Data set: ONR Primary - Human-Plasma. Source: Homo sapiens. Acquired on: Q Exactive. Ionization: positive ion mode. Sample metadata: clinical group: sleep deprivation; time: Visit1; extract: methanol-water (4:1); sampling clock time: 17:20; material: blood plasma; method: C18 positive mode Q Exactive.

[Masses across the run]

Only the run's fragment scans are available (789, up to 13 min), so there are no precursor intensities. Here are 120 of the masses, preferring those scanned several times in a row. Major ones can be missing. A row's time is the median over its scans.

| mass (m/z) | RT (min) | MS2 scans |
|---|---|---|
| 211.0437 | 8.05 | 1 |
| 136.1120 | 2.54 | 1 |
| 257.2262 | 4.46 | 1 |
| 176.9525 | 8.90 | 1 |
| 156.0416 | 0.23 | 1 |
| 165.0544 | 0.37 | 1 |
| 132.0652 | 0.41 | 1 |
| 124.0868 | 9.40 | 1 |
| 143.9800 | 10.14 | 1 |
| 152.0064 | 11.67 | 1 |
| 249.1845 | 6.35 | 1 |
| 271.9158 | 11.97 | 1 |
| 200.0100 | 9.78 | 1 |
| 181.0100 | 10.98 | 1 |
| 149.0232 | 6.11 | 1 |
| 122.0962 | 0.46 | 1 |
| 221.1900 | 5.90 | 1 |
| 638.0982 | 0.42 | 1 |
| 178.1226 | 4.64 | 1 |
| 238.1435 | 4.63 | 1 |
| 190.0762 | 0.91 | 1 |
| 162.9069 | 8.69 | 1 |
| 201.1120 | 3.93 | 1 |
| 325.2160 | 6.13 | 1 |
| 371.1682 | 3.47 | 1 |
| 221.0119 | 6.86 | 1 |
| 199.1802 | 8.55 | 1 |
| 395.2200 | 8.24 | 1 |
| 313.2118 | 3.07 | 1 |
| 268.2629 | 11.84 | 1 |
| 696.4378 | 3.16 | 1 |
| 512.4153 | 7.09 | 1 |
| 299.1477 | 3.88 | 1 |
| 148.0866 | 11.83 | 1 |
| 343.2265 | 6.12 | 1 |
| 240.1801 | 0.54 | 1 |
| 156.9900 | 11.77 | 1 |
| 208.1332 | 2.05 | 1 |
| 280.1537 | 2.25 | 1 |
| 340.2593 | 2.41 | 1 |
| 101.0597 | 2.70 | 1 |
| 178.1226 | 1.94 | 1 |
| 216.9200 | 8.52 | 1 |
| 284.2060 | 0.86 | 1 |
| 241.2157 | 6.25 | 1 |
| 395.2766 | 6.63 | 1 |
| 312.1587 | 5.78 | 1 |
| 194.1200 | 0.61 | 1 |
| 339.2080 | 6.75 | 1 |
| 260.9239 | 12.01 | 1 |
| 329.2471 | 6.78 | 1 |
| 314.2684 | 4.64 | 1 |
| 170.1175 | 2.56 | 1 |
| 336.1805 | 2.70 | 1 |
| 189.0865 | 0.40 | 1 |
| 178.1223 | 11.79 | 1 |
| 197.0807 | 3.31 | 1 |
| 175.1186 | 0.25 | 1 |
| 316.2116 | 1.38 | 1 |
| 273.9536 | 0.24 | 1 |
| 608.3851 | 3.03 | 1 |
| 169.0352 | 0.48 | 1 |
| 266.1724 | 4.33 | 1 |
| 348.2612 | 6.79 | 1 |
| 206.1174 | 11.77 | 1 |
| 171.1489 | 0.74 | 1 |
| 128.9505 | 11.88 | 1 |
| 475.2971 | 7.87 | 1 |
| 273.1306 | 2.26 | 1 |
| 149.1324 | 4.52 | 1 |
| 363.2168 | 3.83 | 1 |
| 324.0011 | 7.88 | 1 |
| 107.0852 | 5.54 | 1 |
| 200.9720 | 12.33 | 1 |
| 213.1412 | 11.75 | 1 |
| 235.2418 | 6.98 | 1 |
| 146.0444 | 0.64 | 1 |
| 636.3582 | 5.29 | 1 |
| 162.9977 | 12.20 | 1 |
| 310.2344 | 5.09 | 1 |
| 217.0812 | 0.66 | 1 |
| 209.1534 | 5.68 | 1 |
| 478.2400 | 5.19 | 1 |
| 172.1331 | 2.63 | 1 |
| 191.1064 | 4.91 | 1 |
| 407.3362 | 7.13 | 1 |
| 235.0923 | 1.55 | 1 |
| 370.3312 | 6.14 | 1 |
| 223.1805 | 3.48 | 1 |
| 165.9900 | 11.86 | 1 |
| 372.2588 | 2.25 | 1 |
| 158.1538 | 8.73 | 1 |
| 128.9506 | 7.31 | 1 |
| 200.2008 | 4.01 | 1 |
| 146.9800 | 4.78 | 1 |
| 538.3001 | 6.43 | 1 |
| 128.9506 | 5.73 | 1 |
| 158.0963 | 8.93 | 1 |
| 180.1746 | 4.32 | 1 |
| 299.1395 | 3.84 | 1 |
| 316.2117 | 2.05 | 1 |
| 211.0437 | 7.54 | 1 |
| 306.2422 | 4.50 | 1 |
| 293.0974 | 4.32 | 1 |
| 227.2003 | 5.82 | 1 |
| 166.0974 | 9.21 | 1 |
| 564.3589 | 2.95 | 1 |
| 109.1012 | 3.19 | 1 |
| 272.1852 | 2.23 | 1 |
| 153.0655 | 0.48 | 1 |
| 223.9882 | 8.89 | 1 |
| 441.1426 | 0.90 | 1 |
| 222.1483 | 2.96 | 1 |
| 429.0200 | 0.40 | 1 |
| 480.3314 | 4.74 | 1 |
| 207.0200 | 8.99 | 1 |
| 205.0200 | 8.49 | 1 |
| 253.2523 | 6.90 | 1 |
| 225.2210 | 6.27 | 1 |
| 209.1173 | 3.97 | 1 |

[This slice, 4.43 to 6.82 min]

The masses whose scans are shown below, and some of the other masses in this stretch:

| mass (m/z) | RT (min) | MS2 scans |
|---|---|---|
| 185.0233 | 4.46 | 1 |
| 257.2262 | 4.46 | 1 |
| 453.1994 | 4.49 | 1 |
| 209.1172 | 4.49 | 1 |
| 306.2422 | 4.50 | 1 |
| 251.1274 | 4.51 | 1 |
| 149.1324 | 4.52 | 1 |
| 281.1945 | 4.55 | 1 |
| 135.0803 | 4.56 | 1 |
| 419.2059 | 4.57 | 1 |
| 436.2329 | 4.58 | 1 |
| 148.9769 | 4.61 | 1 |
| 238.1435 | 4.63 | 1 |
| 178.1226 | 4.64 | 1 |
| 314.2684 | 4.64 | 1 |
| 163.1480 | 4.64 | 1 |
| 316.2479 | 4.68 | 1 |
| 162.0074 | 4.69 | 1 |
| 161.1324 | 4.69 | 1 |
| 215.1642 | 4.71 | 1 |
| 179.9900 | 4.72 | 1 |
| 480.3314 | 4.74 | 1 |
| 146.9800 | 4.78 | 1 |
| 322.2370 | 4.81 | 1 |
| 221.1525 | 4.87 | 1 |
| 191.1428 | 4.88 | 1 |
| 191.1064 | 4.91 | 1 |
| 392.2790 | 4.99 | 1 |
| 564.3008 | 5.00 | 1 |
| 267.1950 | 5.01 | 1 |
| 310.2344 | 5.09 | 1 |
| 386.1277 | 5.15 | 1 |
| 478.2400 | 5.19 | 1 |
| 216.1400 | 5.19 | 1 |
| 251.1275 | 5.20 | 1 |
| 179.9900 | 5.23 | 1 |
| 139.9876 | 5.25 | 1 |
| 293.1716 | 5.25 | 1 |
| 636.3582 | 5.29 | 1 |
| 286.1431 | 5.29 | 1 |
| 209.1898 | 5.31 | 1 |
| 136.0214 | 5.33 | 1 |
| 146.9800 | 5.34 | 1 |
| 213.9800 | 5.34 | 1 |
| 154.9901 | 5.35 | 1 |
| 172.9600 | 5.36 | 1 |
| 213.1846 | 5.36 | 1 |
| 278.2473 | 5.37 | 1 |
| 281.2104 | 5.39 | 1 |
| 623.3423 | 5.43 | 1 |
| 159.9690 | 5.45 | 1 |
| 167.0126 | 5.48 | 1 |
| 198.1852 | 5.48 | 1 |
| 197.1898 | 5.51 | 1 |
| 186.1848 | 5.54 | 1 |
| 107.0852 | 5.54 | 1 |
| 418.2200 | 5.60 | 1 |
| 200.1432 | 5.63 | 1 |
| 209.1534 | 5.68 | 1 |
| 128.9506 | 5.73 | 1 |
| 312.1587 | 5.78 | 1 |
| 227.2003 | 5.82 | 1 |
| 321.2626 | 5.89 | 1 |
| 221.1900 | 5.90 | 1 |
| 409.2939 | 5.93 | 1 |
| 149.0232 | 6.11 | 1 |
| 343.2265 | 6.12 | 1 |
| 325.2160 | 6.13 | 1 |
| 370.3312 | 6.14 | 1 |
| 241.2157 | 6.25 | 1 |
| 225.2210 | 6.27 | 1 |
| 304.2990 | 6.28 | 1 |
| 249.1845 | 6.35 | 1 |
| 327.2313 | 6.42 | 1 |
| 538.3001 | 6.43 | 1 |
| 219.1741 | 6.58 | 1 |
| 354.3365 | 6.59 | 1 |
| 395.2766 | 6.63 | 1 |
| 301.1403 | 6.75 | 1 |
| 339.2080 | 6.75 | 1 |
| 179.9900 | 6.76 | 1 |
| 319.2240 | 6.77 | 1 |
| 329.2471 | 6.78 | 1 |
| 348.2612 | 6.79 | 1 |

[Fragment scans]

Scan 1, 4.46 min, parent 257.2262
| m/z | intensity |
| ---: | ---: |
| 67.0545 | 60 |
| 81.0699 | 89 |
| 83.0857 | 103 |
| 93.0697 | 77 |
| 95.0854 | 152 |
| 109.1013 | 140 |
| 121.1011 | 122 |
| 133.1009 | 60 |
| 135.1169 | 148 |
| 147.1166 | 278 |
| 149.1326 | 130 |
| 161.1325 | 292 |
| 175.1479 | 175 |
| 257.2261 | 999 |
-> Ion formula C19H29+; adduct and structure open. Confidence 1.00.
Possible structures (probability):
- 17% Androstane-3,17-diol, CC12CCC3C(CCC4CC(O)CCC43C)C1CCC2O as [M+H-2H2O]+
- 9% CC12CCCC1C1CC=C3CC(O)CCC3(C)C1CC2 as [M+H-H2O]+
- 9% CC12CCCC=C1CCC1C2CCC2(C)C(O)CCC12 as [M+H-H2O]+
- 65% none of these
Fragment ions:
- 67.0545: C5H7+
- 81.0699: C6H9+
- 83.0857: C6H11+
- 93.0697: C7H9+
- 95.0854: C7H11+
- 109.1013: C8H13+
- 121.1011: C9H13+
- 133.1009: C10H13+
- 135.1169: C10H15+
- 147.1166: C11H15+
- 149.1326: C11H17+
- 161.1325: C12H17+ (loss of C7H12)
- 175.1479: C13H19+ (loss of C6H10)
- 257.2261: C19H29+ (precursor)

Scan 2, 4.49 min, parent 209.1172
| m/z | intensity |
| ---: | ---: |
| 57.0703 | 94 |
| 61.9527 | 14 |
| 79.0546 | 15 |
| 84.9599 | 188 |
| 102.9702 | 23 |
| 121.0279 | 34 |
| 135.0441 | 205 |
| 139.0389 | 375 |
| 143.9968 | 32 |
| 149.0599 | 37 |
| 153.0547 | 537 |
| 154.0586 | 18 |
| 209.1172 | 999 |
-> Ion formula C12H17O3+; adduct and structure open. Confidence 1.00.
Possible structures for C12H16O3 [M+H]+ (probability):
- 11% 1-(2,4-dihydroxyphenyl)-3-methylpentan-1-one, CCC(C)CC(=O)c1ccc(O)cc1O
- 3% 1-(2,4-dihydroxyphenyl)-3,3-dimethylbutan-1-one, CC(C)(C)CC(=O)c1ccc(O)cc1O
- 86% none of these
Fragment ions:
- 57.0703: C4H9+
- 121.0279: C7H5O2+ (loss of C5H12O)
- 135.0441: C8H7O2+ (loss of C4H10O)
- 139.0389: C7H7O3+ (loss of C5H10)
- 149.0599: C9H9O2+ (loss of C3H8O)
- 153.0547: C8H9O3+ (loss of C4H8)
- 209.1172: C12H17O3+ (precursor)

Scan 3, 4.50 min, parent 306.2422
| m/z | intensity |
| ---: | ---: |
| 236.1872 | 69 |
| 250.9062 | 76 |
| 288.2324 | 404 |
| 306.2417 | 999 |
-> Ion formula C19H32NO2+; adduct and structure open. Confidence 0.96.
Fragment ions:
- 288.2324: C19H30NO+ (loss of H2O)
- 306.2417: C19H32NO2+ (precursor)

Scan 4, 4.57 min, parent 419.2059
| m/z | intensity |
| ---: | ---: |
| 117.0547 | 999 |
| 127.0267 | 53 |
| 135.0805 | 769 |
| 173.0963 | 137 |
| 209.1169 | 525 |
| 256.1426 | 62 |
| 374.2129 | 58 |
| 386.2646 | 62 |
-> Likely formula C23H30O7 ([M+H]+, ion C23H31O7+). Confidence 0.99.
Possible structures for C23H30O7 [M+H]+ (probability):
- 14% CC(=O)OCC(O)COc1ccc(C(C)(C)c2ccc(OCC(O)CO)cc2)cc1 (in silico)
- 5% CC(=O)OC(CO)COc1ccc(C(C)(C)c2ccc(OCC(O)CO)cc2)cc1 (in silico)
- 81% none of these
Fragment ions:
- 117.0547: C5H9O3+
- 135.0805: C9H11O+
- 173.0963: C12H13O+
- 209.1169: C12H17O3+

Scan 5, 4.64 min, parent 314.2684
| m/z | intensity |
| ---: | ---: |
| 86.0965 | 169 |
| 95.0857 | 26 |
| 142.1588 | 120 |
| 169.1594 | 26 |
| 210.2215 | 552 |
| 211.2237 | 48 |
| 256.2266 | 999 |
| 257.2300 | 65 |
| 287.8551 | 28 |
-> Best ion formula, uncertain: C18H36NO3+. Confidence 0.74.
Fragment ions:
- 86.0965: C5H12N+
- 142.1588: C9H20N+
- 210.2215: C14H28N+
- 256.2266: C15H30NO2+ (loss of C3H6O)

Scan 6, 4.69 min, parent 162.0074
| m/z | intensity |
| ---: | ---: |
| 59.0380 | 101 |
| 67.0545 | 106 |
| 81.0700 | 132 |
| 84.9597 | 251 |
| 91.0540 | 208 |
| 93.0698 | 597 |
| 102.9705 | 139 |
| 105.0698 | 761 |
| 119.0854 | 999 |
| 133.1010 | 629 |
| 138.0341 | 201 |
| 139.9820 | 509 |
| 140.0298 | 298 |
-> No confident formula. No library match.

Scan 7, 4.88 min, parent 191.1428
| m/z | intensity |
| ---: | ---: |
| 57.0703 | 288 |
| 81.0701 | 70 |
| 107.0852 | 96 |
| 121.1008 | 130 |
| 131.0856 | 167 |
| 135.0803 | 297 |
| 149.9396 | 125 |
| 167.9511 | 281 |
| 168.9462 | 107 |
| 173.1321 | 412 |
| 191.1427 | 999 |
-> Ion formula C13H19O+; adduct and structure open. Confidence 1.00.
Fragment ions:
- 57.0703: C4H9+
- 81.0701: C6H9+
- 107.0852: C8H11+ (loss of C5H8O)
- 121.1008: C9H13+ (loss of C4H6O)
- 131.0856: C10H11+ (loss of C3H8O)
- 135.0803: C9H11O+ (loss of C4H8)
- 173.1321: C13H17+ (loss of H2O)
- 191.1427: C13H19O+ (precursor)

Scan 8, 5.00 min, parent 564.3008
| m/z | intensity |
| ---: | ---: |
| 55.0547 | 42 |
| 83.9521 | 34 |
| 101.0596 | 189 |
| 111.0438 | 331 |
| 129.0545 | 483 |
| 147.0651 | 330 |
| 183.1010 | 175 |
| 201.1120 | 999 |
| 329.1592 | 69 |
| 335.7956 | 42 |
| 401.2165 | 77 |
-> Likely formula C26H42O12 ([M+NH4]+, ion C26H46NO12+). Confidence 0.98. Class: Carboxylic acids and derivatives.
Possible structures for C26H42O12 [M+NH4]+ (probability):
- 18% O=C(O)CCCCC(=O)OCCCCOC(=O)CCCCC(=O)OCCCCOC(=O)CCCCC(=O)O (in silico)
- 82% none of these
Fragment ions:
- 55.0547: C4H7+
- 101.0596: C5H9O2+
- 111.0438: C6H7O2+
- 129.0545: C6H9O3+
- 147.0651: C6H11O4+
- 183.1010: C10H15O3+
- 201.1120: C10H17O4+
- 329.1592: C16H25O7+
- 401.2165: C20H33O8+

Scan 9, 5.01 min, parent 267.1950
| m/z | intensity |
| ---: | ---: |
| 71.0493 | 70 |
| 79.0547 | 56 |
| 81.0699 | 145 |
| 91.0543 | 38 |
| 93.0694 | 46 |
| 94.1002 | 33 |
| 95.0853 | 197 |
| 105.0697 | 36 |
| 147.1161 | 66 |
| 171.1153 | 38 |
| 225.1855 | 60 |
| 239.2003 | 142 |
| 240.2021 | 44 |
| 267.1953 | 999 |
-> Ion formula C16H27O3+; adduct and structure open. Confidence 0.99.
Fragment ions:
- 71.0493: C4H7O+
- 79.0547: C6H7+
- 81.0699: C6H9+
- 91.0543: C7H7+
- 93.0694: C7H9+
- 95.0853: C7H11+
- 105.0697: C8H9+
- 147.1161: C11H15+
- 225.1855: C14H25O2+ (loss of C2H2O)
- 239.2003: C15H27O2+ (loss of CO)
- 267.1953: C16H27O3+ (precursor)

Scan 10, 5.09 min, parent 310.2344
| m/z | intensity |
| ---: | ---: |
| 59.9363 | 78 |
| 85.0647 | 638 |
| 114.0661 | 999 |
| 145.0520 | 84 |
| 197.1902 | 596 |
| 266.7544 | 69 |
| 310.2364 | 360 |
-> Small ions: 85.0647 C5H9O+. No confident formula. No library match.

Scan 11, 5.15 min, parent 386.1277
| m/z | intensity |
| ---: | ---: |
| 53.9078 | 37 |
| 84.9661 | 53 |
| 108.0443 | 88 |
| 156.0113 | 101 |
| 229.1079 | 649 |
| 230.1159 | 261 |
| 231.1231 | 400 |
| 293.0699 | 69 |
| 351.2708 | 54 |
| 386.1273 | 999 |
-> Likely formula C18H19N5O3S ([M+H]+, ion C18H20N5O3S+). Confidence 0.98.
Possible structures for C18H19N5O3S [M+H]+ (probability):
- 11% Nc1ccc(S(=O)(=O)Nc2nc3ccccc3nc2N2CCOCC2)cc1
- 89% none of these
Fragment ions:
- 108.0443: C6H6NO+
- 156.0113: C6H6NO2S+
- 229.1079: C12H13N4O+
- 230.1159: C12H14N4O+•
- 231.1231: C12H15N4O+
- 293.0699: C12H13N4O3S+ (loss of C6H7N)
- 386.1273: C18H20N5O3S+ (precursor)

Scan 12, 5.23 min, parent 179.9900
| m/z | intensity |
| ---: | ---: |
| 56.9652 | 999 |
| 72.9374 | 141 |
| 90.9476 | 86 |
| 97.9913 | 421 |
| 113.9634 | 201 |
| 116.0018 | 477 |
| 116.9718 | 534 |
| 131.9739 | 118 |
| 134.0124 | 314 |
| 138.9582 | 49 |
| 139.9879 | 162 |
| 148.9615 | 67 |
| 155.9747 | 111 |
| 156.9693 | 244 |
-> Reads as inorganic or metal-containing ion. Confidence 0.80.

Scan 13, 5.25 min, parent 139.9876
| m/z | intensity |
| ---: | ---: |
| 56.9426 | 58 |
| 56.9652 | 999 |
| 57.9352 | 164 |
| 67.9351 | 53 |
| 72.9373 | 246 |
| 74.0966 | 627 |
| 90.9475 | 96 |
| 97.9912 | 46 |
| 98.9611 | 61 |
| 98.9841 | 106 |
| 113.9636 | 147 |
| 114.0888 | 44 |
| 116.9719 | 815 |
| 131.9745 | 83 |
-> Reads as inorganic or metal-containing ion. Confidence 0.80.

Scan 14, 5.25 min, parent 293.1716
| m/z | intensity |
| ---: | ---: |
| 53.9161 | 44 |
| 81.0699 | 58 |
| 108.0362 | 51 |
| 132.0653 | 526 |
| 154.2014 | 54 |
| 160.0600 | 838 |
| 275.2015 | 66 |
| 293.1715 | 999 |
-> Small ions: 132.0653 C5H10NO3+, 81.0699 C6H9+. No confident formula. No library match.

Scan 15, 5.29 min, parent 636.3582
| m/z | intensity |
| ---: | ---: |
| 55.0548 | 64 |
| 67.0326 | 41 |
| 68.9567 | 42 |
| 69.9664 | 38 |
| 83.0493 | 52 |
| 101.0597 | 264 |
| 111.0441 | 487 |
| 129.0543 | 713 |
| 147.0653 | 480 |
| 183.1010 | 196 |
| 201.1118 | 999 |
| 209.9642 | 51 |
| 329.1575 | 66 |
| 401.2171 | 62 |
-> Likely formula C30H50O13 ([M+NH4]+, ion C30H54NO13+). Confidence 0.94.
Possible structures for C30H50O13 [M+NH4]+ (probability):
- 19% O=C(O)CCCCC(=O)OCCCCOC(=O)CCCCC(=O)OCCCCOC(=O)CCCCC(=O)OCCCCO (in silico)
- 81% none of these
Fragment ions:
- 55.0548: C4H7+
- 83.0493: C5H7O+
- 101.0597: C5H9O2+
- 111.0441: C6H7O2+
- 129.0543: C6H9O3+
- 147.0653: C6H11O4+
- 183.1010: C10H15O3+
- 201.1118: C10H17O4+
- 401.2171: C20H33O8+

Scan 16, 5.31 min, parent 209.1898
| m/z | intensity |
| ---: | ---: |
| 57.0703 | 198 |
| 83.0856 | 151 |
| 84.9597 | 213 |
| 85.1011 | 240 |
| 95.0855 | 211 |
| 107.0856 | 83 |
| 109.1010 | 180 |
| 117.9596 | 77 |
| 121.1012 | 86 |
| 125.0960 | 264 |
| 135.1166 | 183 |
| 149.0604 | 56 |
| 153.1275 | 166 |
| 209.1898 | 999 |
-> Ion formula C14H25O+; adduct and structure open. Confidence 1.00.
Fragment ions:
- 57.0703: C4H9+
- 83.0856: C6H11+
- 85.1011: C6H13+
- 95.0855: C7H11+
- 107.0856: C8H11+
- 109.1010: C8H13+
- 121.1012: C9H13+ (loss of C5H12O)
- 125.0960: C8H13O+ (loss of C6H12)
- 135.1166: C10H15+ (loss of C4H10O)
- 153.1275: C10H17O+ (loss of C4H8)
- 209.1898: C14H25O+ (precursor)

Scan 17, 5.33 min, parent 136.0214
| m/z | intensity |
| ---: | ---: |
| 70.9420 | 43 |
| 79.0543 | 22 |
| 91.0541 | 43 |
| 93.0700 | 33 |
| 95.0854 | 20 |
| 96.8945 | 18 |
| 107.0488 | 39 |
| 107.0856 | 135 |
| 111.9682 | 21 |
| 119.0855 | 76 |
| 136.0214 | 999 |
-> No confident formula. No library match.

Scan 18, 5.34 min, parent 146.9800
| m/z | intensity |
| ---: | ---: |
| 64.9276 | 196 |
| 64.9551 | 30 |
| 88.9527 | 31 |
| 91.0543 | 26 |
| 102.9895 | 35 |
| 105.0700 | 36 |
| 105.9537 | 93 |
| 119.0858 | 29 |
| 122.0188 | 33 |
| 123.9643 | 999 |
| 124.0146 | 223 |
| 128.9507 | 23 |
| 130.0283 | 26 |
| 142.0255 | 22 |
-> Reads as inorganic or metal-containing ion. A better scan would help confirm this. Confidence 0.78.

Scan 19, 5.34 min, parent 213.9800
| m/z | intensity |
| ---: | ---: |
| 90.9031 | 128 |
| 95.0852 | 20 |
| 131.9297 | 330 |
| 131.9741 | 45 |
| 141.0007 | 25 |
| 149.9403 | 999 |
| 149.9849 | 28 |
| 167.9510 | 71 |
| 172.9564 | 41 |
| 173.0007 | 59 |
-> Reads as inorganic or metal-containing ion. Confidence 0.80.

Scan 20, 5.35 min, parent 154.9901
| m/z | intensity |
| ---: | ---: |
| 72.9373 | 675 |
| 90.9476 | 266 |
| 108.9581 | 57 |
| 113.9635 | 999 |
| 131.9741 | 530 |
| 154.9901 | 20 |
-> Reads as inorganic or metal-containing ion. Confidence 0.80.

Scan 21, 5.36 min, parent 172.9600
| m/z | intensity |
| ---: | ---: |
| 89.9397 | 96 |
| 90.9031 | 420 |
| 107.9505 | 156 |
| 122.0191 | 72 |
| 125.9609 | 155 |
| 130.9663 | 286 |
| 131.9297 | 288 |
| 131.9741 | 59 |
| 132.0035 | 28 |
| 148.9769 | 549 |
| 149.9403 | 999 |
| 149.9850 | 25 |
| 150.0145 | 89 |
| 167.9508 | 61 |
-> Reads as inorganic or metal-containing ion. Confidence 0.80.

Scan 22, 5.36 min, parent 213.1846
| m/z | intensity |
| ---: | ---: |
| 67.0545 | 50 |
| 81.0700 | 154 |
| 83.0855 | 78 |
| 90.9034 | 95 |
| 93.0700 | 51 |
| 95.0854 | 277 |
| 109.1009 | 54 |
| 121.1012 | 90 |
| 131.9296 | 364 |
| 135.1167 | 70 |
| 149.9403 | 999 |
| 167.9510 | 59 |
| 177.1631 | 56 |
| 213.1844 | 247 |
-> Likely formula C13H24O2 ([M+H]+, ion C13H25O2+). Much of the strong signal is not assigned to this ion.

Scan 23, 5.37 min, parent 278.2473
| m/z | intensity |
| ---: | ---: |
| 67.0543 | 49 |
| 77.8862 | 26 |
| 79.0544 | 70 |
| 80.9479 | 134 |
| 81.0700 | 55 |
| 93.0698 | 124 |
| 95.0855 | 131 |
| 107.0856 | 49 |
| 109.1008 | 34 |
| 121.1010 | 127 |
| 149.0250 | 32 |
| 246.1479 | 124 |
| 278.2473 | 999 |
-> Ion formula C18H32NO+; adduct and structure open. Confidence 0.97.
Fragment ions:
- 67.0543: C5H7+
- 79.0544: C6H7+
- 81.0700: C6H9+
- 93.0698: C7H9+
- 95.0855: C7H11+
- 107.0856: C8H11+
- 109.1008: C8H13+
- 121.1010: C9H13+
- 278.2473: C18H32NO+ (precursor)

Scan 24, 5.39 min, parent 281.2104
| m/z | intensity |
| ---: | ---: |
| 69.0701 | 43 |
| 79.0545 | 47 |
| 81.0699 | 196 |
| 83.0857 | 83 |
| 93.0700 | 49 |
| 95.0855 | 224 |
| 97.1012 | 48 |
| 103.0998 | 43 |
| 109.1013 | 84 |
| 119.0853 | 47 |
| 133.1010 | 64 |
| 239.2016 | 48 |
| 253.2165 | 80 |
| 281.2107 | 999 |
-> Ion formula C17H29O3+; adduct and structure open. Confidence 0.99.
Fragment ions:
- 69.0701: C5H9+
- 79.0545: C6H7+
- 81.0699: C6H9+
- 83.0857: C6H11+
- 93.0700: C7H9+
- 95.0855: C7H11+
- 97.1012: C7H13+
- 109.1013: C8H13+
- 119.0853: C9H11+
- 133.1010: C10H13+
- 253.2165: C16H29O2+ (loss of CO)
- 281.2107: C17H29O3+ (precursor)

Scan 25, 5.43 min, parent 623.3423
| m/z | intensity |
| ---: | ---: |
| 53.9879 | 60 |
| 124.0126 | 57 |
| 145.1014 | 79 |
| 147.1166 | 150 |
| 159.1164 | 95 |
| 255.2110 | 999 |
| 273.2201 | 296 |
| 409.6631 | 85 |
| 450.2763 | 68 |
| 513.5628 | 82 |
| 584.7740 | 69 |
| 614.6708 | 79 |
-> Likely formula C33H50O11 ([M+H]+, ion C33H51O11+). Confidence 0.81.
Fragment ions:
- 145.1014: C11H13+
- 147.1166: C11H15+
- 159.1164: C12H15+
- 255.2110: C19H27+
- 273.2201: C19H29O+

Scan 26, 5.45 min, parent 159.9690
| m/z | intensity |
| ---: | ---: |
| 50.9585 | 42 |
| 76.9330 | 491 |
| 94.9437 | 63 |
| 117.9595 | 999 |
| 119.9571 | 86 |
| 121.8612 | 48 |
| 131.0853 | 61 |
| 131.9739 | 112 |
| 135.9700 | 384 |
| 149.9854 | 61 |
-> Reads as inorganic or metal-containing ion. Confidence 0.80.

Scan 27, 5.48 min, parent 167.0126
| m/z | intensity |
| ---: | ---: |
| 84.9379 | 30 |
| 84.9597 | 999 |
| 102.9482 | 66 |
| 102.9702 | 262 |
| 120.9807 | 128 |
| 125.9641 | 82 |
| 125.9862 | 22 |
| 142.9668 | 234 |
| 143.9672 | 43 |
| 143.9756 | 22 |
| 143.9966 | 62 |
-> Reads as inorganic or metal-containing ion. Confidence 0.80.

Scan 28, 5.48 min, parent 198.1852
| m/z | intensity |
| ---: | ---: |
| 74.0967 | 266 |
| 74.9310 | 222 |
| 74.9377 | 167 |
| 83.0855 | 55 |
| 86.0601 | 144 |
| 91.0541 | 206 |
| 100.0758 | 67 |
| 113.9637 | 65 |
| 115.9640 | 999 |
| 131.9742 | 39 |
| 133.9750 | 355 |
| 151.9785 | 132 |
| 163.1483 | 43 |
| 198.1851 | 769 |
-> Ion formula C12H24NO+; adduct and structure open. A better scan would help confirm this. Much of the strong signal is not assigned to this ion.

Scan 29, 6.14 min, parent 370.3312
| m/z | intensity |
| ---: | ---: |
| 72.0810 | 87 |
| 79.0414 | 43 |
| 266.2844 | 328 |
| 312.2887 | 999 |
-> Ion formula C22H44NO3+; adduct and structure open. Confidence 0.98.
Fragment ions:
- 72.0810: C4H10N+
- 266.2844: C18H36N+
- 312.2887: C19H38NO2+ (loss of C3H6O)

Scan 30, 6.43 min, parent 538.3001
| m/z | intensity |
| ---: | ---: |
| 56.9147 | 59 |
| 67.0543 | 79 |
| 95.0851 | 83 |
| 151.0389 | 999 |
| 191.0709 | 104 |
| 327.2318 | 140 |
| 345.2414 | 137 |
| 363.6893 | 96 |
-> Best ion formula, uncertain: C28H44NO9+. Confidence 0.68.
Fragment ions:
- 67.0543: C5H7+
- 95.0851: C7H11+
- 151.0389: C8H7O3+
- 191.0709: C11H11O3+
- 327.2318: C22H31O2+
- 345.2414: C22H33O3+

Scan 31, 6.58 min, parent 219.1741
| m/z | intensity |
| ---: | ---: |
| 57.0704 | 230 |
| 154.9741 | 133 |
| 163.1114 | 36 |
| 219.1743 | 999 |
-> Likely formula C15H22O ([M+H]+, ion C15H23O+). Confidence 0.94.
Possible structures for C15H22O [M+H]+ (probability):
- 18% 3,5-Di-tert-butylbenzaldehyde, CC(C)(C)c1cc(C=O)cc(C(C)(C)C)c1
- 82% none of these
Fragment ions:
- 57.0704: C4H9+
- 163.1114: C11H15O+ (loss of C4H8)
- 219.1743: C15H23O+ (precursor)

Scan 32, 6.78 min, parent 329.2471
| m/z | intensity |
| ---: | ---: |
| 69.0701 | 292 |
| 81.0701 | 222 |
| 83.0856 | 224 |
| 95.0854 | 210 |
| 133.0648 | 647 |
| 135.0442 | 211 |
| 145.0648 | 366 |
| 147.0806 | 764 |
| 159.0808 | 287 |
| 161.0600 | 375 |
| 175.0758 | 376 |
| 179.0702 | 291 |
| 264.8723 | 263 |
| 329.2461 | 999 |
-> Ion formula C22H33O2+; adduct and structure open. Confidence 1.00.
Fragment ions:
- 69.0701: C5H9+
- 81.0701: C6H9+
- 83.0856: C6H11+
- 95.0854: C7H11+
- 133.0648: C9H9O+
- 135.0442: C8H7O2+
- 145.0648: C10H9O+
- 147.0806: C10H11O+
- 159.0808: C11H11O+
- 161.0600: C10H9O2+
- 175.0758: C11H11O2+
- 329.2461: C22H33O2+ (precursor)

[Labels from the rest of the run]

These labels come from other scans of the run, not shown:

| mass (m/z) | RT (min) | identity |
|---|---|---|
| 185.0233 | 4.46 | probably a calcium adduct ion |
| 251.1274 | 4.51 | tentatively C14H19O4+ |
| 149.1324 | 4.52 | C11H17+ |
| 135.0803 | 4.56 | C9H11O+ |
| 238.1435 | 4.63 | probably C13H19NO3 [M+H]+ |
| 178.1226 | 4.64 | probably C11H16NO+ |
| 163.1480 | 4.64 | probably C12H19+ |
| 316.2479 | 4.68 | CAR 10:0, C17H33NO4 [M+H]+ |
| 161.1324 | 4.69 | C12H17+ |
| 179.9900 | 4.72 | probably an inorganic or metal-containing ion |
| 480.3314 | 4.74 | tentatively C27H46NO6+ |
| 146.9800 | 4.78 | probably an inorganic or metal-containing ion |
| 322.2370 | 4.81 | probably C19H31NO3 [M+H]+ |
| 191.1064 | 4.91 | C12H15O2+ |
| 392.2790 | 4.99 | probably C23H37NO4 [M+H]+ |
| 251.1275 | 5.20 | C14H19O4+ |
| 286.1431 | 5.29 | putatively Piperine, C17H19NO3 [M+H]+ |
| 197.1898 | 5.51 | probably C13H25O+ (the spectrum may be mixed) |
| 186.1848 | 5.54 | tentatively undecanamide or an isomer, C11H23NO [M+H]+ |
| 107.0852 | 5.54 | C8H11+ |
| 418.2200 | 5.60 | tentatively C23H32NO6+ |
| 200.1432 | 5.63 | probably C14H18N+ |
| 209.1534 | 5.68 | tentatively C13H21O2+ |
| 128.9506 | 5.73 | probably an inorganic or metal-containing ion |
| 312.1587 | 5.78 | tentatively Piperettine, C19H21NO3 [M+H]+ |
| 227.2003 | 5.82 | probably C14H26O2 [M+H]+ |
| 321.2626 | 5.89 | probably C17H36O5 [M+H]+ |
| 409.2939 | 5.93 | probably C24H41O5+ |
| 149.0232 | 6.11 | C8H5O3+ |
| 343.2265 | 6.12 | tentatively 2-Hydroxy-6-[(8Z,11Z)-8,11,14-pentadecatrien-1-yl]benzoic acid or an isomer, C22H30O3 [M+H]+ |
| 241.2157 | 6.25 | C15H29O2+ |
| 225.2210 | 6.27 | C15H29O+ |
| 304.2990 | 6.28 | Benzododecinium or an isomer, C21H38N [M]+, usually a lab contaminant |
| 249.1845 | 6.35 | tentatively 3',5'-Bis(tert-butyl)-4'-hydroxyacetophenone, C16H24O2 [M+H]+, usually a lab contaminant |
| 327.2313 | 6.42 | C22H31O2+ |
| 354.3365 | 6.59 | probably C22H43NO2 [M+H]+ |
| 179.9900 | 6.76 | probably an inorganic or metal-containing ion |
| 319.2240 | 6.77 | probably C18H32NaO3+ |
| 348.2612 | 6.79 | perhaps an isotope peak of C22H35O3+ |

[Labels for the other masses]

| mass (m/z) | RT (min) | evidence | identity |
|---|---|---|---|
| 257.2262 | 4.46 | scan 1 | C19H29+ |
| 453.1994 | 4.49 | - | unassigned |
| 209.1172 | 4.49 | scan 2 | C12H17O3+ |
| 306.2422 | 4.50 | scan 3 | C19H32NO2+ |
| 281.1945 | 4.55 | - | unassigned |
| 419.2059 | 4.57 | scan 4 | probably C23H30O7 [M+H]+ |
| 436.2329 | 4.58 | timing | probably [M+NH4]+ of the molecule that gives 419.2059 (C23H30O7) |
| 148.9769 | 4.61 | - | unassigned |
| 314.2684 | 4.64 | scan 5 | tentatively C18H36NO3+ |
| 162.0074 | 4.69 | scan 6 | unassigned |
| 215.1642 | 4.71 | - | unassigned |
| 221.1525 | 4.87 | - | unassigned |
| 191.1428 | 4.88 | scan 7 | C13H19O+ |
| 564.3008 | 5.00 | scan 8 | probably C26H42O12 [M+NH4]+ |
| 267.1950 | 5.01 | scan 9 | C16H27O3+ |
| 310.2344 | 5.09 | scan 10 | unassigned |
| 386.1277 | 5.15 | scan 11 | probably C18H19N5O3S [M+H]+ |
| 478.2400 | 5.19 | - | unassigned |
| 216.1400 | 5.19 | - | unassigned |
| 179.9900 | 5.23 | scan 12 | probably an inorganic or metal-containing ion |
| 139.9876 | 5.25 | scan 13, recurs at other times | probably an inorganic or metal-containing ion (perhaps background, or a peak's tail) |
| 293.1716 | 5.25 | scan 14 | unassigned |
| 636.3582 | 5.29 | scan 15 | probably C30H50O13 [M+NH4]+ |
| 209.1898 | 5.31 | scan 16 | C14H25O+ |
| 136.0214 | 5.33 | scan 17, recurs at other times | unassigned (perhaps background, or a peak's tail) |
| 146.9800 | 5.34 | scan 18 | probably an inorganic or metal-containing ion |
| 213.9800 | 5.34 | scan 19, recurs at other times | probably an inorganic or metal-containing ion (perhaps background, or a peak's tail) |
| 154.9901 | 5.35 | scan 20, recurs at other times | probably an inorganic or metal-containing ion (perhaps background, or a peak's tail) |
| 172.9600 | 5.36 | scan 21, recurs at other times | probably an inorganic or metal-containing ion (perhaps background, or a peak's tail) |
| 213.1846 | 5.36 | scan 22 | probably C13H24O2 [M+H]+ (the spectrum may be mixed) |
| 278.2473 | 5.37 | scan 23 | C18H32NO+ |
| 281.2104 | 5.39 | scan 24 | C17H29O3+ |
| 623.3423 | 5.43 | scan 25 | probably C33H50O11 [M+H]+ |
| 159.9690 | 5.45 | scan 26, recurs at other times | probably an inorganic or metal-containing ion (perhaps background, or a peak's tail) |
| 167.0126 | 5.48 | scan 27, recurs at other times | probably an inorganic or metal-containing ion (perhaps background, or a peak's tail) |
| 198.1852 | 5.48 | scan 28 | probably C12H24NO+ (the spectrum may be mixed) |
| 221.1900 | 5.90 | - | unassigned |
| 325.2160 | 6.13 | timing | probably [M+H-H2O]+ of the molecule that gives 343.2265 (C22H30O3) |
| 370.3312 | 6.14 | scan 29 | C22H44NO3+ |
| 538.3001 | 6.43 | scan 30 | tentatively C28H44NO9+ |
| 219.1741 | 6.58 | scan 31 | probably C15H22O [M+H]+ |
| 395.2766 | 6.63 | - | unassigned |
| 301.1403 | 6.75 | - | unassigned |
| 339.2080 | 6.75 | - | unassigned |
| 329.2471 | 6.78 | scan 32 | C22H33O2+ |

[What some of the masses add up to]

- At 4.57 min, 2 masses probably come from one molecule, C23H30O7: 419.2059 [M+H]+ and 436.2329 [M+NH4]+.
- At 6.12 min, 2 masses probably come from one molecule, tentatively 2-Hydroxy-6-[(8Z,11Z)-8,11,14-pentadecatrien-1-yl]benzoic acid or an isomer (C22H30O3): 343.2265 [M+H]+ and 325.2160 [M+H-H2O]+.